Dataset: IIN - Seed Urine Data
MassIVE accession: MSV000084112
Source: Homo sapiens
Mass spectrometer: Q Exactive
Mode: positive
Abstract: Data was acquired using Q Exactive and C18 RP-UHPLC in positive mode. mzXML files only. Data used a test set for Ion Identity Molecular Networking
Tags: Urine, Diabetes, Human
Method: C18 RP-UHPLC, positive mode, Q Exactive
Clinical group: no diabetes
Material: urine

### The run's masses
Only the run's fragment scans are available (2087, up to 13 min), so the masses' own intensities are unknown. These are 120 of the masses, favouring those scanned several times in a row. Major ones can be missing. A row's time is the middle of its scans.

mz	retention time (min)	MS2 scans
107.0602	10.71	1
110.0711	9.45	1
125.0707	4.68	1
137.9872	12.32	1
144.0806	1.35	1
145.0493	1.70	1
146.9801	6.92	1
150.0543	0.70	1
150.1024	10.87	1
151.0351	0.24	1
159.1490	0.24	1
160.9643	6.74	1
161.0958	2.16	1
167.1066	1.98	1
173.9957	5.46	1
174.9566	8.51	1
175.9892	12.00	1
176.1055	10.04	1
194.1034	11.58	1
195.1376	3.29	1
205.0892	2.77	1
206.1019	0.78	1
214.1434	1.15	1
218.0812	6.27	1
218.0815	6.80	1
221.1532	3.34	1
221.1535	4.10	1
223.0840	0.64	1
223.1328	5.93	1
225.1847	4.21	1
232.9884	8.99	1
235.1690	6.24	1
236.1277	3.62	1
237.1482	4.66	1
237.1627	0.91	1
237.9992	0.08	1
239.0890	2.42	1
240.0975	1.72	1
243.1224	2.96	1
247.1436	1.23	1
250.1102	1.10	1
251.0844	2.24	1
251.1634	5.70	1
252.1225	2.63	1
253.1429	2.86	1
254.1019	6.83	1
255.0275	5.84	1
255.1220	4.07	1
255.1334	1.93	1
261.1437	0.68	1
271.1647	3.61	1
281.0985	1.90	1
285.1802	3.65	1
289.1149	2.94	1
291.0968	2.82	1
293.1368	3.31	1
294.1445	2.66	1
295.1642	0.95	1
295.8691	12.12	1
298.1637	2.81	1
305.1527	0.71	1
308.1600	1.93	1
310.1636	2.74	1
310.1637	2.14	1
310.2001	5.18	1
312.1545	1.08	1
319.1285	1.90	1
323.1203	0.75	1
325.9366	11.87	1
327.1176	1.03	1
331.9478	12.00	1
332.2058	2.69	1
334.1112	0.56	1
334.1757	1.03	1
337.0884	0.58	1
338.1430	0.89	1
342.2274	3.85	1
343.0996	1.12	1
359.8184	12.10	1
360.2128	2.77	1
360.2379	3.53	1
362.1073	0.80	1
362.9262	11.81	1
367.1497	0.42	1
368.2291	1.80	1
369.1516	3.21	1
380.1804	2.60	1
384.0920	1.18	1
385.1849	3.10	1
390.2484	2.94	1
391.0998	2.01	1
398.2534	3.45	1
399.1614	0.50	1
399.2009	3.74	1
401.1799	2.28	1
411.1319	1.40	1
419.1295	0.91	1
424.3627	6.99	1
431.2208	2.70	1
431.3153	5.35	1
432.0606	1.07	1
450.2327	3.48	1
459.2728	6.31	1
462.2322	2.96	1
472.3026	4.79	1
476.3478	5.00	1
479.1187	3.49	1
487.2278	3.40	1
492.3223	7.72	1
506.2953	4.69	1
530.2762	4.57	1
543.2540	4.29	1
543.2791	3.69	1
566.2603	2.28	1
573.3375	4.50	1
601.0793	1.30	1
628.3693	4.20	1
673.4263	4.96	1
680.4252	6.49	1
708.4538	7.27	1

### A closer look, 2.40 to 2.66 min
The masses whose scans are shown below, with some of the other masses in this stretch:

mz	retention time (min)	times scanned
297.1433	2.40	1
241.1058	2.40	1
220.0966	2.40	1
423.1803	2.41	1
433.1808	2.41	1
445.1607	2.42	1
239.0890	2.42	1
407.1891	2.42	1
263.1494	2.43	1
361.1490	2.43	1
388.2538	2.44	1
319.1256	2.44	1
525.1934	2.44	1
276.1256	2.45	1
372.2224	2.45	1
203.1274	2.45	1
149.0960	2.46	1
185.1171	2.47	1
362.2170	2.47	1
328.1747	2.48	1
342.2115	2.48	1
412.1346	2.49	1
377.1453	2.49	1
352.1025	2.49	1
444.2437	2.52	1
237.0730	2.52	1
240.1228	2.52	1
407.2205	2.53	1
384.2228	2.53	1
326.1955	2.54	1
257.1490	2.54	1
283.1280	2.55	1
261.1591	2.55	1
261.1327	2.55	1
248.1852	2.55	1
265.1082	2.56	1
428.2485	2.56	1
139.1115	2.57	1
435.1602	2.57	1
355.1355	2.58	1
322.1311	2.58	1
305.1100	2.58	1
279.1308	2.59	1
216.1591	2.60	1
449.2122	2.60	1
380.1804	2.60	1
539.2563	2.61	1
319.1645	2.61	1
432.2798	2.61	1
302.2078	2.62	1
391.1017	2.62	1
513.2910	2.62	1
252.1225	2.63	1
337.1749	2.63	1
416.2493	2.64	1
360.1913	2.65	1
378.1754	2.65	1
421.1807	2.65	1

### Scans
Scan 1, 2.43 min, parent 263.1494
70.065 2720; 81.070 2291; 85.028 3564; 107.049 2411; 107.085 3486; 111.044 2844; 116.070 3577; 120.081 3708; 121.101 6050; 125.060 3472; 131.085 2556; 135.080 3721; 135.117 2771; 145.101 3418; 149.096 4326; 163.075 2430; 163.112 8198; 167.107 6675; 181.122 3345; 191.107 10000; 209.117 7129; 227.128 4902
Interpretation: Mass differences fit 2 H2O to 227.128, 3 H2O to 209.117. Fragments with one fitting formula: 120.081 C8H10N+, 116.070 C5H10NO2+, 85.028 C4H5O2+, 81.070 C6H9+, 70.065 C4H8N+. Commonly read as 120.081 (phenylalanine immonium), 70.065 (proline immonium), though other structures fit.

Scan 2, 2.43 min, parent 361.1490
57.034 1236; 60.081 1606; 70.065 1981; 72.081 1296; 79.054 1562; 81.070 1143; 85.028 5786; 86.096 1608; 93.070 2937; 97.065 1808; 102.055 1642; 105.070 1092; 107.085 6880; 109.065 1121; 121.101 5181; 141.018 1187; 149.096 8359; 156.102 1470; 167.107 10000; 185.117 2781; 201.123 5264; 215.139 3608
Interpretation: Mass differences fit C6H8O6 to 185.117. Fragments with one fitting formula: 156.102 C8H14NO2+, 149.096 C10H13O+, 121.101 C9H13+, 109.065 C7H9O+, 107.085 C8H11+, 105.070 C8H9+, 102.055 C4H8NO2+, 97.065 C6H9O+, 93.070 C7H9+, 86.096 C5H12N+, 85.028 C4H5O2+, 81.070 C6H9+, 79.054 C6H7+, 72.081 C4H10N+, 70.065 C4H8N+, 60.081 C3H10N+, 57.034 C3H5O+. Commonly read as 86.096 (leucine or isoleucine immonium), 85.028 (the acylcarnitine marker), 70.065 (proline immonium), though other structures fit.

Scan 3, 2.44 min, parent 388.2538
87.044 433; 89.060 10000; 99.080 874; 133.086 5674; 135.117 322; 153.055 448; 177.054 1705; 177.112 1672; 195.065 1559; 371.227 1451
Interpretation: [M+NH4]+ of C16H34O9, probably Octaethylene glycol, OCCOCCOCCOCCOCCOCCOCCOCCO. Likely class: Organooxygen compounds.
Structure candidates for C16H34O9 [M+NH4]+, most likely first:
Octaethylene glycol, OCCOCCOCCOCCOCCOCCOCCOCCO 0.89
not listed 0.11
Fragment ions:
87.044 = C4H7O2+
89.060 = C4H9O2+ (piece *CCOCCO)
99.080 = C6H11O+
133.086 = C6H13O3+ (piece *CCOCCOCCO)
153.055 = C8H9O3+
177.054 = C10H9O3+
177.112 = C8H17O4+ (piece *CCOCCOCCOCCO)
195.065 = C10H11O4+
371.227 = C16H35O9+ (loss of NH3)

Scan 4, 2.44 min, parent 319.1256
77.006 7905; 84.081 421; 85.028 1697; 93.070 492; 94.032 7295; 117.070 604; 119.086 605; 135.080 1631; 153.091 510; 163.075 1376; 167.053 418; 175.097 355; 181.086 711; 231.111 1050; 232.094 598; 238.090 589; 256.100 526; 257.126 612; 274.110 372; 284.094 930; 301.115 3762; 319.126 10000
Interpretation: Ion C14H20N2NaO5+, likely [M+Na]+ of C14H20N2O5; structure open.

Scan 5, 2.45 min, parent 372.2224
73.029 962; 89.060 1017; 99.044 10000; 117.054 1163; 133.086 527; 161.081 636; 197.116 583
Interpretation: Ion C15H34NO9+, likely [M+NH4]+ of C15H30O9; structure open. Likely class: Carboxylic acids and derivatives.
Fragment ions:
73.029 = C3H5O2+
89.060 = C4H9O2+
99.044 = C5H7O2+
117.054 = C5H9O3+
133.086 = C6H13O3+
161.081 = C7H13O4+

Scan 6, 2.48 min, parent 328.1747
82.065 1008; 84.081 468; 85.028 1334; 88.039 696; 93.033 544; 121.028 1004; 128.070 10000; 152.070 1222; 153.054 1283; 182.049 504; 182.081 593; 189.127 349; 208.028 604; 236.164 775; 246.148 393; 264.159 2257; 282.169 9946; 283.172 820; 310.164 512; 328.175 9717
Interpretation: Ion C16H26NO6+, likely [M+H]+ of C16H25NO6; structure open. Likely class: Carboxylic acids and derivatives.
Fragment ions:
82.065 = C5H8N+
84.081 = C5H10N+
85.028 = C4H5O2+
88.039 = C3H6NO2+
93.033 = C6H5O+
121.028 = C7H5O2+
128.070 = C6H10NO2+
152.070 = C8H10NO2+
153.054 = C8H9O3+
182.081 = C9H12NO3+
236.164 = C14H22NO2+ (loss of C2H4O4)
264.159 = C15H22NO3+ (loss of CH2O2 + H2O)
282.169 = C15H24NO4+ (loss of CH2O2)
310.164 = C16H24NO5+ (loss of H2O)
328.175 = C16H26NO6+ precursor

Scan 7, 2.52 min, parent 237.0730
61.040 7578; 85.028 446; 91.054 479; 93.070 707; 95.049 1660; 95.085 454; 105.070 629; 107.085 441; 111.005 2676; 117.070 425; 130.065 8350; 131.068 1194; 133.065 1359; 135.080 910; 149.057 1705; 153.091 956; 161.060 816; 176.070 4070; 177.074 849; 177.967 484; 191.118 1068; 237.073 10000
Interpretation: Ion formula probably C10H14NaO5+. Much of the strong signal is not assigned to this ion.

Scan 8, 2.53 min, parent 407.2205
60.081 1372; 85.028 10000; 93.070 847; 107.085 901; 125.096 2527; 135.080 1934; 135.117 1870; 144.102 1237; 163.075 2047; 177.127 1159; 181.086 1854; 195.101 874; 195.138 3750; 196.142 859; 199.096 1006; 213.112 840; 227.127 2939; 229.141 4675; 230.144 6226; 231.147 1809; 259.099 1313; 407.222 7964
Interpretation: Ion C18H35N2O6S+, likely [M+H]+ of C18H34N2O6S; structure open. This scan alone may not settle the call.
Structure candidates for C18H34N2O6S [M+H]+, most likely first:
CCCCCC(CC(=O)OC(CC(=O)[O-])C[N+](C)(C)C)SCC(N)C(=O)O (in silico) 0.15
not listed 0.85
Fragment ions:
60.081 = C3H10N+
85.028 = C4H5O2+
93.070 = C7H9+
107.085 = C8H11+
125.096 = C8H13O+
135.080 = C9H11O+
135.117 = C10H15+
144.102 = C7H14NO2+
163.075 = C10H11O2+
177.127 = C12H17O+
181.086 = C10H13O3+
195.101 = C11H15O3+
195.138 = C12H19O2+
199.096 = C10H15O4+
213.112 = C11H17O4+
227.127 = C12H19O4+
259.099 = C12H19O4S+
407.222 = C18H35N2O6S+ precursor

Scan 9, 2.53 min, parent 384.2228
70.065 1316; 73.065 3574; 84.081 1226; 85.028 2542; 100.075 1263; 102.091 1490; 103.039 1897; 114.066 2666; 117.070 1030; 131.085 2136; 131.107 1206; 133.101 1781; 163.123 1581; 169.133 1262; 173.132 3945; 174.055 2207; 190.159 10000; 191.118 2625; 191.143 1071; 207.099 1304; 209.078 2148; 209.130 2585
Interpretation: Fragments with one fitting formula: 173.132 C13H17+, 163.123 C10H15N2+, 133.101 C10H13+, 131.107 C7H15O2+, 131.085 C10H11+, 117.070 C9H9+, 114.066 C4H8N3O+, 103.039 C4H7O3+, 102.091 C5H12NO+, 100.075 C5H10NO+, 85.028 C4H5O2+, 84.081 C5H10N+, 73.065 C4H9O+, 70.065 C4H8N+.

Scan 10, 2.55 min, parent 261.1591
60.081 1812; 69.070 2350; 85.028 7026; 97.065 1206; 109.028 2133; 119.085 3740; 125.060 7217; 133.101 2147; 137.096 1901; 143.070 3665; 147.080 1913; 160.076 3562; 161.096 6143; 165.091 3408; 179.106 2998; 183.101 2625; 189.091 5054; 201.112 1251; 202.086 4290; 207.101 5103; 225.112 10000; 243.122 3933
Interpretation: Composition C15H21N2O2+; not identified further. This scan alone may not settle the call.
Fragment ions:
60.081 = C3H10N+
69.070 = C5H9+
85.028 = C4H5O2+
97.065 = C6H9O+
109.028 = C6H5O2+
119.085 = C9H11+
125.060 = C7H9O2+
133.101 = C10H13+
137.096 = C9H13O+
147.080 = C10H11O+
160.076 = C10H10NO+
161.096 = C11H13O+
165.091 = C10H13O2+ (loss of C5H8N2)
179.106 = C11H15O2+ (loss of C4H6N2)
189.091 = C12H13O2+ (loss of C3H8N2)
202.086 = C12H12NO2+ (loss of C3H9N)

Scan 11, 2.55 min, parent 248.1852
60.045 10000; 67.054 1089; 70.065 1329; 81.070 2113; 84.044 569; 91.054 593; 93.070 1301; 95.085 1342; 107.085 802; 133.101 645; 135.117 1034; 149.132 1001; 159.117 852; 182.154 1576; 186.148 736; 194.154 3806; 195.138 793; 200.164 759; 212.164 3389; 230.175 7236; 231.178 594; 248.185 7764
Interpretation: Tentatively the lipid SPB 12:1;O4 (C12H25NO4, [M+H]+).
Fragment ions:
60.045 = C2H6NO+
67.054 = C5H7+
70.065 = C4H8N+
81.070 = C6H9+
84.044 = C4H6NO+
91.054 = C7H7+
93.070 = C7H9+
95.085 = C7H11+
107.085 = C8H11+
133.101 = C10H13+
135.117 = C10H15+
149.132 = C11H17+
159.117 = C12H15+
182.154 = C11H20NO+
186.148 = C10H20NO2+ (loss of C2H6O2)
194.154 = C12H20NO+ (loss of 3 H2O)
195.138 = C12H19O2+ (loss of 2 H2O + NH3)
200.164 = C11H22NO2+ (loss of CH4O2)
212.164 = C12H22NO2+ (loss of 2 H2O)
230.175 = C12H24NO3+ (loss of H2O)
248.185 = C12H26NO4+ precursor

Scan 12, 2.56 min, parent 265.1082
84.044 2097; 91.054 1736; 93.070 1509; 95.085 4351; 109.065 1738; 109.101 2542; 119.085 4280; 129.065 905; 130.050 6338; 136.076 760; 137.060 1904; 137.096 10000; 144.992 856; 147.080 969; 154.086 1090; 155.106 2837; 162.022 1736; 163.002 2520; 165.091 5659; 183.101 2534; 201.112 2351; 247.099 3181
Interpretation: Fragments with one fitting formula: 155.106 C9H15O2+, 137.096 C9H13O+, 136.076 C8H10NO+, 119.085 C9H11+, 109.101 C8H13+, 109.065 C7H9O+, 95.085 C7H11+, 93.070 C7H9+, 91.054 C7H7+, 84.044 C4H6NO+. Commonly read as 91.054 (benzyl or tropylium), 84.044 (glutamate or glutamine fragment), though other structures fit.

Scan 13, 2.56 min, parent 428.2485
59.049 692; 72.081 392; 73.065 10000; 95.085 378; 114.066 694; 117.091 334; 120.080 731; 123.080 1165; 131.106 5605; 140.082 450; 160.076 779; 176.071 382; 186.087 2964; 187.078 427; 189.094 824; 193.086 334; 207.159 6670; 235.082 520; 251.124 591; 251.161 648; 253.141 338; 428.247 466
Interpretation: Ion C18H38NO10+, likely [M+NH4]+ of C18H34O10; structure open. This scan alone may not settle the call.
Fragment ions:
59.049 = C3H7O+
73.065 = C4H9O+
123.080 = C8H11O+
131.106 = C7H15O2+
160.076 = C10H10NO+
207.159 = C10H23O4+
235.082 = C9H15O7+
428.247 = C18H38NO10+ precursor

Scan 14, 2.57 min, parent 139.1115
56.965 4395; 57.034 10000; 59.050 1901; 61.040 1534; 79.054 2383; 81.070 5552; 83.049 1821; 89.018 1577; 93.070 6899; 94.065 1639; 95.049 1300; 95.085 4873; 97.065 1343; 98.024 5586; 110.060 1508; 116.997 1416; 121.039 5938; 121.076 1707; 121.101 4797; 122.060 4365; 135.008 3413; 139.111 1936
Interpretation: Ion C9H15O+, likely [M+H]+ of C9H14O; structure open.
Fragment ions:
57.034 = C3H5O+ (loss of C6H10)
59.050 = C3H7O+ (loss of C6H8)
79.054 = C6H7+ (loss of C3H8O)
81.070 = C6H9+ (loss of C3H6O)
83.049 = C5H7O+ (loss of C4H8)
93.070 = C7H9+ (loss of C2H6O)
95.049 = C6H7O+ (loss of C3H8)
95.085 = C7H11+ (loss of C2H4O)
97.065 = C6H9O+ (loss of C3H6)
121.101 = C9H13+ (loss of H2O)
139.111 = C9H15O+ precursor

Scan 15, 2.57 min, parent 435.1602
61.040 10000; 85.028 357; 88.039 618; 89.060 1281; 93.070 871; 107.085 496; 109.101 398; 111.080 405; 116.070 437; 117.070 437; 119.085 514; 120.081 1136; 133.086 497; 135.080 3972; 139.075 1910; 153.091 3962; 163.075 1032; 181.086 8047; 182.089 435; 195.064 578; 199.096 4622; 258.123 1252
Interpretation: Ranked ion formulas (unconfirmed): C17H27N2O11+, score 0.77. If right, neutral C17H26N2O11, [M+H]+. If C17H27N2O11+: peaks explained: 199.096 C10H15O4+, 195.064 C10H11O4+, 181.086 C10H13O3+, 163.075 C10H11O2+, 153.091 C9H13O2+, 139.075 C8H11O2+, 135.080 C9H11O+, 133.086 C6H13O3+, 120.081 C8H10N+, 119.085 C9H11+, 117.070 C9H9+, 116.070 C5H10NO2+, 111.080 C7H11O+, 107.085 C8H11+, 93.070 C7H9+, 89.060 C4H9O2+, 88.039 C3H6NO2+.

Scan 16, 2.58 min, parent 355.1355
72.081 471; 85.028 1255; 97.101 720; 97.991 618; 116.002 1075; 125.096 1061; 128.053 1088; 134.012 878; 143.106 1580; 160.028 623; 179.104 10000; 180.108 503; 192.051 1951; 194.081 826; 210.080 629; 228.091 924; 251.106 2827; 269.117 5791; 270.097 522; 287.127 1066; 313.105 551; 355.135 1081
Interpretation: Mass differences fit C6H8O6 to 179.104. Fragments with one fitting formula: 143.106 C8H15O2+, 125.096 C8H13O+, 97.101 C7H13+, 85.028 C4H5O2+.

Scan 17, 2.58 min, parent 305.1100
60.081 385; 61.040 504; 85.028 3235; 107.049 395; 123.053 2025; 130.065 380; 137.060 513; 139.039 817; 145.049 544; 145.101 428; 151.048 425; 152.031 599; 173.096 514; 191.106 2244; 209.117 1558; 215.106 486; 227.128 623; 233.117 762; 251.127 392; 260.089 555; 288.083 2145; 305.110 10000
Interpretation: Ion C13H18N2NaO5+, likely [M+Na]+ of C13H18N2O5; structure open. Likely class: Carboxylic acids and derivatives.
Fragment ions:
60.081 = C3H10N+
85.028 = C4H5O2+
107.049 = C7H7O+
123.053 = C4H8N2NaO+
130.065 = C9H8N+
137.060 = C8H9O2+
139.039 = C7H7O3+
145.049 = C6H9O4+
145.101 = C11H13+
151.048 = C5H8N2NaO2+
152.031 = C5H7NNaO3+
173.096 = C12H13O+
191.106 = C12H15O2+
209.117 = C12H17O3+ (loss of CHN2NaO2)
260.089 = C12H15NNaO4+ (loss of CH3NO)
288.083 = C13H15NNaO5+ (loss of NH3)
305.110 = C13H18N2NaO5+ precursor

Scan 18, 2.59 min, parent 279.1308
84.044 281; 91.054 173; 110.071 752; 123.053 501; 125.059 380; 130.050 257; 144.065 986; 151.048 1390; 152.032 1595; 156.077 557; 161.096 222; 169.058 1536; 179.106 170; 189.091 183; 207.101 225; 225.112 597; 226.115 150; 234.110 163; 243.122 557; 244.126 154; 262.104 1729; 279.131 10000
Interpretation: Ion C12H20N2NaO4+, likely [M+Na]+ of C12H20N2O4; structure open. Likely class: Carboxylic acids and derivatives.
Structure candidates for C12H20N2O4 [M+Na]+, most likely first:
5-amino-2-(hept-2-enoylamino)-5-oxopentanoic acid, CCCCC=CC(=O)NC(CCC(N)=O)C(=O)O (in silico) 0.12
N(2)-[(2E)-3-methylhex-2-enoyl]-glutamine, CCCC(C)=CC(=O)NC(CCC(N)=O)C(=O)O 0.04
not listed 0.84
Fragment ions:
84.044 = C4H6NO+
91.054 = C7H7+
123.053 = C4H8N2NaO+
125.059 = C7H9O2+
130.050 = C5H8NO3+
144.065 = C6H10NO3+
151.048 = C5H8N2NaO2+
152.032 = C5H7NNaO3+
161.096 = C11H13O+
169.058 = C5H10N2NaO3+
179.106 = C11H15O2+
189.091 = C12H13O2+
207.101 = C12H15O3+
225.112 = C12H17O4+ (loss of H3N2Na)
234.110 = C11H17NNaO3+ (loss of CH3NO)
262.104 = C12H17NNaO4+ (loss of NH3)
279.131 = C12H20N2NaO4+ precursor

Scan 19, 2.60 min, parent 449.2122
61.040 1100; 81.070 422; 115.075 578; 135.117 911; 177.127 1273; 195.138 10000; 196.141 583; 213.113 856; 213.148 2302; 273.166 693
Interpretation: Ion formula probably C19H33N2O10+. This ion alone may not settle the call.
Fragment ions:
81.070 = C6H9+
115.075 = C6H11O2+
135.117 = C10H15+
177.127 = C12H17O+
195.138 = C12H19O2+
213.113 = C11H17O4+
213.148 = C12H21O3+

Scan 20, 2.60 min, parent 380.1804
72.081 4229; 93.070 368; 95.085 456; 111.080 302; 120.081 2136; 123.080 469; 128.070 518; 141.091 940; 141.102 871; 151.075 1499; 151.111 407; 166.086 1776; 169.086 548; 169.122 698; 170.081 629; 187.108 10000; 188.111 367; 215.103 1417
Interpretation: Tentatively Asp-Val-Phe, CC(C)C(NC(=O)C(N)CC(=O)O)C(=O)NC(Cc1ccccc1)C(=O)O or a related isomer (C18H25N3O6, [M+H]+).
Structure candidates for C18H25N3O6 [M+H]+, most likely first:
Asp-Val-Phe, CC(C)C(NC(=O)C(N)CC(=O)O)C(=O)NC(Cc1ccccc1)C(=O)O 0.29
not listed 0.71
Fragment ions:
72.081 = C4H10N+
95.085 = C7H11+
120.081 = C8H10N+
123.080 = C8H11O+
128.070 = C6H10NO2+
141.091 = C8H13O2+
141.102 = C7H13N2O+
151.075 = C9H11O2+
151.111 = C10H15O+
166.086 = C9H12NO2+
169.086 = C9H13O3+
169.122 = C10H17O2+
170.081 = C8H12NO3+
187.108 = C8H15N2O3+
215.103 = C9H15N2O4+

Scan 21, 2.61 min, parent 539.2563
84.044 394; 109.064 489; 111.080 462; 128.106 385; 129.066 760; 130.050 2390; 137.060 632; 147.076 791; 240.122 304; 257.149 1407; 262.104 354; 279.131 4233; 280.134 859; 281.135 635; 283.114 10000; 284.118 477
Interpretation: Ion C24H40N2NaO10+, likely [M+Na]+ of C24H40N2O10; structure open. Likely class: Carboxylic acids and derivatives.
Fragment ions:
109.064 = C7H9O+
111.080 = C7H11O+
129.066 = C5H9N2O2+
130.050 = C5H8NO3+
137.060 = C8H9O2+
147.076 = C5H11N2O3+
257.149 = C12H21N2O4+
279.131 = C12H20N2NaO4+

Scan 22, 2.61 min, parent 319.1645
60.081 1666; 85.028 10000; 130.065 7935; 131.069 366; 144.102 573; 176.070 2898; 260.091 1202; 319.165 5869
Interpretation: [M+H]+ of C17H22N2O4, probably C[N+](C)(C)CC(CC(=O)[O-])OC(=O)Cc1c[nH]c2ccccc12.
Structure candidates for C17H22N2O4 [M+H]+, most likely first:
C[N+](C)(C)CC(CC(=O)[O-])OC(=O)Cc1c[nH]c2ccccc12 0.72
not listed 0.28
Fragment ions:
60.081 = C3H10N+ protonated trimethylamine
85.028 = C4H5O2+ acylcarnitine marker
130.065 = C9H8N+ indolylmethyl (quinolinium)
144.102 = C7H14NO2+ (piece *C(CC(=O)[O-])C[N+](C)(C)C)
176.070 = C10H10NO2+ (piece *OC(=O)Cc1c[nH]c2ccccc12)
260.091 = C14H14NO4+ (loss of C3H9N)
319.165 = C17H23N2O4+ precursor

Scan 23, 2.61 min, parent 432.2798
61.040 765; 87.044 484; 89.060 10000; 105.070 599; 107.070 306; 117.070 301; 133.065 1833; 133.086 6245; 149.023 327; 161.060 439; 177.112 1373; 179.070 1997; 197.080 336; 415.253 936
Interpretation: [M+NH4]+ of C18H38O10, probably Nonaethylene glycol, OCCOCCOCCOCCOCCOCCOCCOCCOCCO. Likely class: Organooxygen compounds.
Structure candidates for C18H38O10 [M+NH4]+, most likely first:
Nonaethylene glycol, OCCOCCOCCOCCOCCOCCOCCOCCOCCO 0.76
not listed 0.24
Fragment ions:
87.044 = C4H7O2+
89.060 = C4H9O2+ (piece *CCOCCO)
105.070 = C8H9+
133.065 = C9H9O+
133.086 = C6H13O3+ (piece *CCOCCOCCO)
161.060 = C10H9O2+
177.112 = C8H17O4+ (piece *CCOCCOCCOCCO)
179.070 = C10H11O3+
415.253 = C18H39O10+ (loss of NH3)

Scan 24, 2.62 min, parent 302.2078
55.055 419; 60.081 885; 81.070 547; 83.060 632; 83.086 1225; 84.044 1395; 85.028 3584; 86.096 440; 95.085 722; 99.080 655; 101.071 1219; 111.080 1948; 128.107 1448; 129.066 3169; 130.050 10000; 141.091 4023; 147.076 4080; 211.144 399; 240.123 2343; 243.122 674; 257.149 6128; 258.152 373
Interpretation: Fragments with one fitting formula: 147.076 C5H11N2O3+, 141.091 C8H13O2+, 130.050 C5H8NO3+, 129.066 C5H9N2O2+, 128.107 C7H14NO+, 111.080 C7H11O+, 101.071 C4H9N2O+, 99.080 C6H11O+, 95.085 C7H11+, 85.028 C4H5O2+, 84.044 C4H6NO+, 83.086 C6H11+, 83.060 C4H7N2+, 81.070 C6H9+, 60.081 C3H10N+. Commonly read as 85.028 (the acylcarnitine marker), though other structures fit.

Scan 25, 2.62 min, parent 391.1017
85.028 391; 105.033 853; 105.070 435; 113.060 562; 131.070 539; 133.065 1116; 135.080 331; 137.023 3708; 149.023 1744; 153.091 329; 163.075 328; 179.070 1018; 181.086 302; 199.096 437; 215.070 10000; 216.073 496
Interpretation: Composition C19H19O9+; not identified further. Likely class: Organooxygen compounds.
Fragment ions:
105.033 = C7H5O+
105.070 = C8H9+
113.060 = C6H9O2+
131.070 = C6H11O3+
133.065 = C9H9O+
137.023 = C7H5O3+
149.023 = C8H5O3+
179.070 = C10H11O3+
215.070 = C13H11O3+

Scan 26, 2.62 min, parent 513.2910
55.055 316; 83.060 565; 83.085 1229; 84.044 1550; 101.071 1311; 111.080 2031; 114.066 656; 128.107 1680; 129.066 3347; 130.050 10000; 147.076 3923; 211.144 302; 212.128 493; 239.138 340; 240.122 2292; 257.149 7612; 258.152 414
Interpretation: Elutes with scan 18, and together they fit one molecule, C12H20N2O4, as [M+Na]+ there and [2M+H]+ here. That would make the ion C24H41N4O8+.
Fragment ions:
83.060 = C4H7N2+
83.085 = C6H11+
84.044 = C4H6NO+
101.071 = C4H9N2O+
111.080 = C7H11O+
114.066 = C4H8N3O+
128.107 = C7H14NO+
129.066 = C5H9N2O2+
130.050 = C5H8NO3+
147.076 = C5H11N2O3+
212.128 = C11H18NO3+
240.122 = C12H18NO4+
257.149 = C12H21N2O4+

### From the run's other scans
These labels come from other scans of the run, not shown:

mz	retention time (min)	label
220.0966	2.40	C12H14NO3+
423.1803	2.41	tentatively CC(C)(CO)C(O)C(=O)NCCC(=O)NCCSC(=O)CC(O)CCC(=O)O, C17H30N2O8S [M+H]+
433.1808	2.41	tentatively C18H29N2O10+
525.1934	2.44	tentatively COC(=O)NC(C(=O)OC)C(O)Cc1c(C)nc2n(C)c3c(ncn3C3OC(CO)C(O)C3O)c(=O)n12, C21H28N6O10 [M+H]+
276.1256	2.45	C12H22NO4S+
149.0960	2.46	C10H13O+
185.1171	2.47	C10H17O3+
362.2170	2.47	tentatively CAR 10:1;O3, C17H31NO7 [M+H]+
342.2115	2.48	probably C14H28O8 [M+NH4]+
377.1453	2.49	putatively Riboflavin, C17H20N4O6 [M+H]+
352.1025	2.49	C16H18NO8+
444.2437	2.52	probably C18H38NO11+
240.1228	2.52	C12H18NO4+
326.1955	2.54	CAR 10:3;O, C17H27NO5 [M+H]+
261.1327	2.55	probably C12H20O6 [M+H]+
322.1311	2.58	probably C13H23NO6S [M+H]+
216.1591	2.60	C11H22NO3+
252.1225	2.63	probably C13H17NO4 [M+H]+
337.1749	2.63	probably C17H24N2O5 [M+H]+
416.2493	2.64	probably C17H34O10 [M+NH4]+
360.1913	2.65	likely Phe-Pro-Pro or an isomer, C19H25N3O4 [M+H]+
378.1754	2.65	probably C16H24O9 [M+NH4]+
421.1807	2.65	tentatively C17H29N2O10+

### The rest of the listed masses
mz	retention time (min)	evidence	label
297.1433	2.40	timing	probably [M+H]+ of the molecule that gives 319.1256 (C14H20N2O5)
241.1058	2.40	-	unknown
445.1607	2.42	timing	probably [M+Na]+ of the molecule that gives 423.1803 (C17H30N2O8S)
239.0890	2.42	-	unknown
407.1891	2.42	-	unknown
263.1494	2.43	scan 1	unknown
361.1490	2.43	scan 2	unknown
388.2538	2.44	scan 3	likely Octaethylene glycol, C16H34O9 [M+NH4]+, usually a lab contaminant
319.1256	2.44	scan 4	probably C14H20N2O5 [M+Na]+
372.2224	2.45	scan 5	probably C15H30O9 [M+NH4]+
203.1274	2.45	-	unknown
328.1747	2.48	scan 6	probably C16H25NO6 [M+H]+
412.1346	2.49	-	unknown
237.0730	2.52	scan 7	tentatively C10H14NaO5+ (the spectrum may be mixed)
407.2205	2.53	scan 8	probably C18H34N2O6S [M+H]+
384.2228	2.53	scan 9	unknown
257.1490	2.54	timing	probably [M+H]+ of the molecule that gives 279.1308 (C12H20N2O4)
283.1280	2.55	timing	probably [M+H]+ of the molecule that gives 305.1100 (C13H18N2O5)
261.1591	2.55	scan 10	probably C15H21N2O2+
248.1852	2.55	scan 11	tentatively SPB 12:1;O4, C12H25NO4 [M+H]+
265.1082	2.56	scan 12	unknown
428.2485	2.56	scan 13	probably C18H34O10 [M+NH4]+
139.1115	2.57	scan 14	probably C9H14O [M+H]+
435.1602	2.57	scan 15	unknown
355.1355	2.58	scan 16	unknown
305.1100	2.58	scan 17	probably C13H18N2O5 [M+Na]+
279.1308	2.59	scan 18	probably C12H20N2O4 [M+Na]+
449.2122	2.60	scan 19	tentatively C19H33N2O10+
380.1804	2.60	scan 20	tentatively Asp-Val-Phe or an isomer, C18H25N3O6 [M+H]+
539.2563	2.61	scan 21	probably C24H40N2O10 [M+Na]+
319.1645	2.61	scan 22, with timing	likely C[N+](C)(C)CC(CC(=O)[O-])OC(=O)Cc1c[nH]c2ccccc12, C17H22N2O4 [M+H]+, though it may just be [M+H-H2O]+ of the molecule that gives 337.1749 (C17H24N2O5)
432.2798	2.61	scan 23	likely Nonaethylene glycol, C18H38O10 [M+NH4]+, usually a lab contaminant
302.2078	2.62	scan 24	unknown
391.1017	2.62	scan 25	C19H19O9+
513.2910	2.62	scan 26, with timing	probably [2M+H]+ of the molecule that gives 279.1308 (C12H20N2O4)

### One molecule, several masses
- At 2.41 min, 2 masses probably come from one molecule, tentatively CC(C)(CO)C(O)C(=O)NCCC(=O)NCCSC(=O)CC(O)CCC(=O)O (C17H30N2O8S): 423.1803 [M+H]+ and 445.1607 [M+Na]+.
- At 2.44 min, 2 masses probably come from one molecule, C14H20N2O5: 319.1256 [M+Na]+ and 297.1433 [M+H]+.
- At 2.58 min, 2 masses probably come from one molecule, C13H18N2O5: 305.1100 [M+Na]+ and 283.1280 [M+H]+.
- At 2.59 min, 3 masses probably come from one molecule, C12H20N2O4: 279.1308 [M+Na]+, 257.1490 [M+H]+ and 513.2910 [2M+H]+.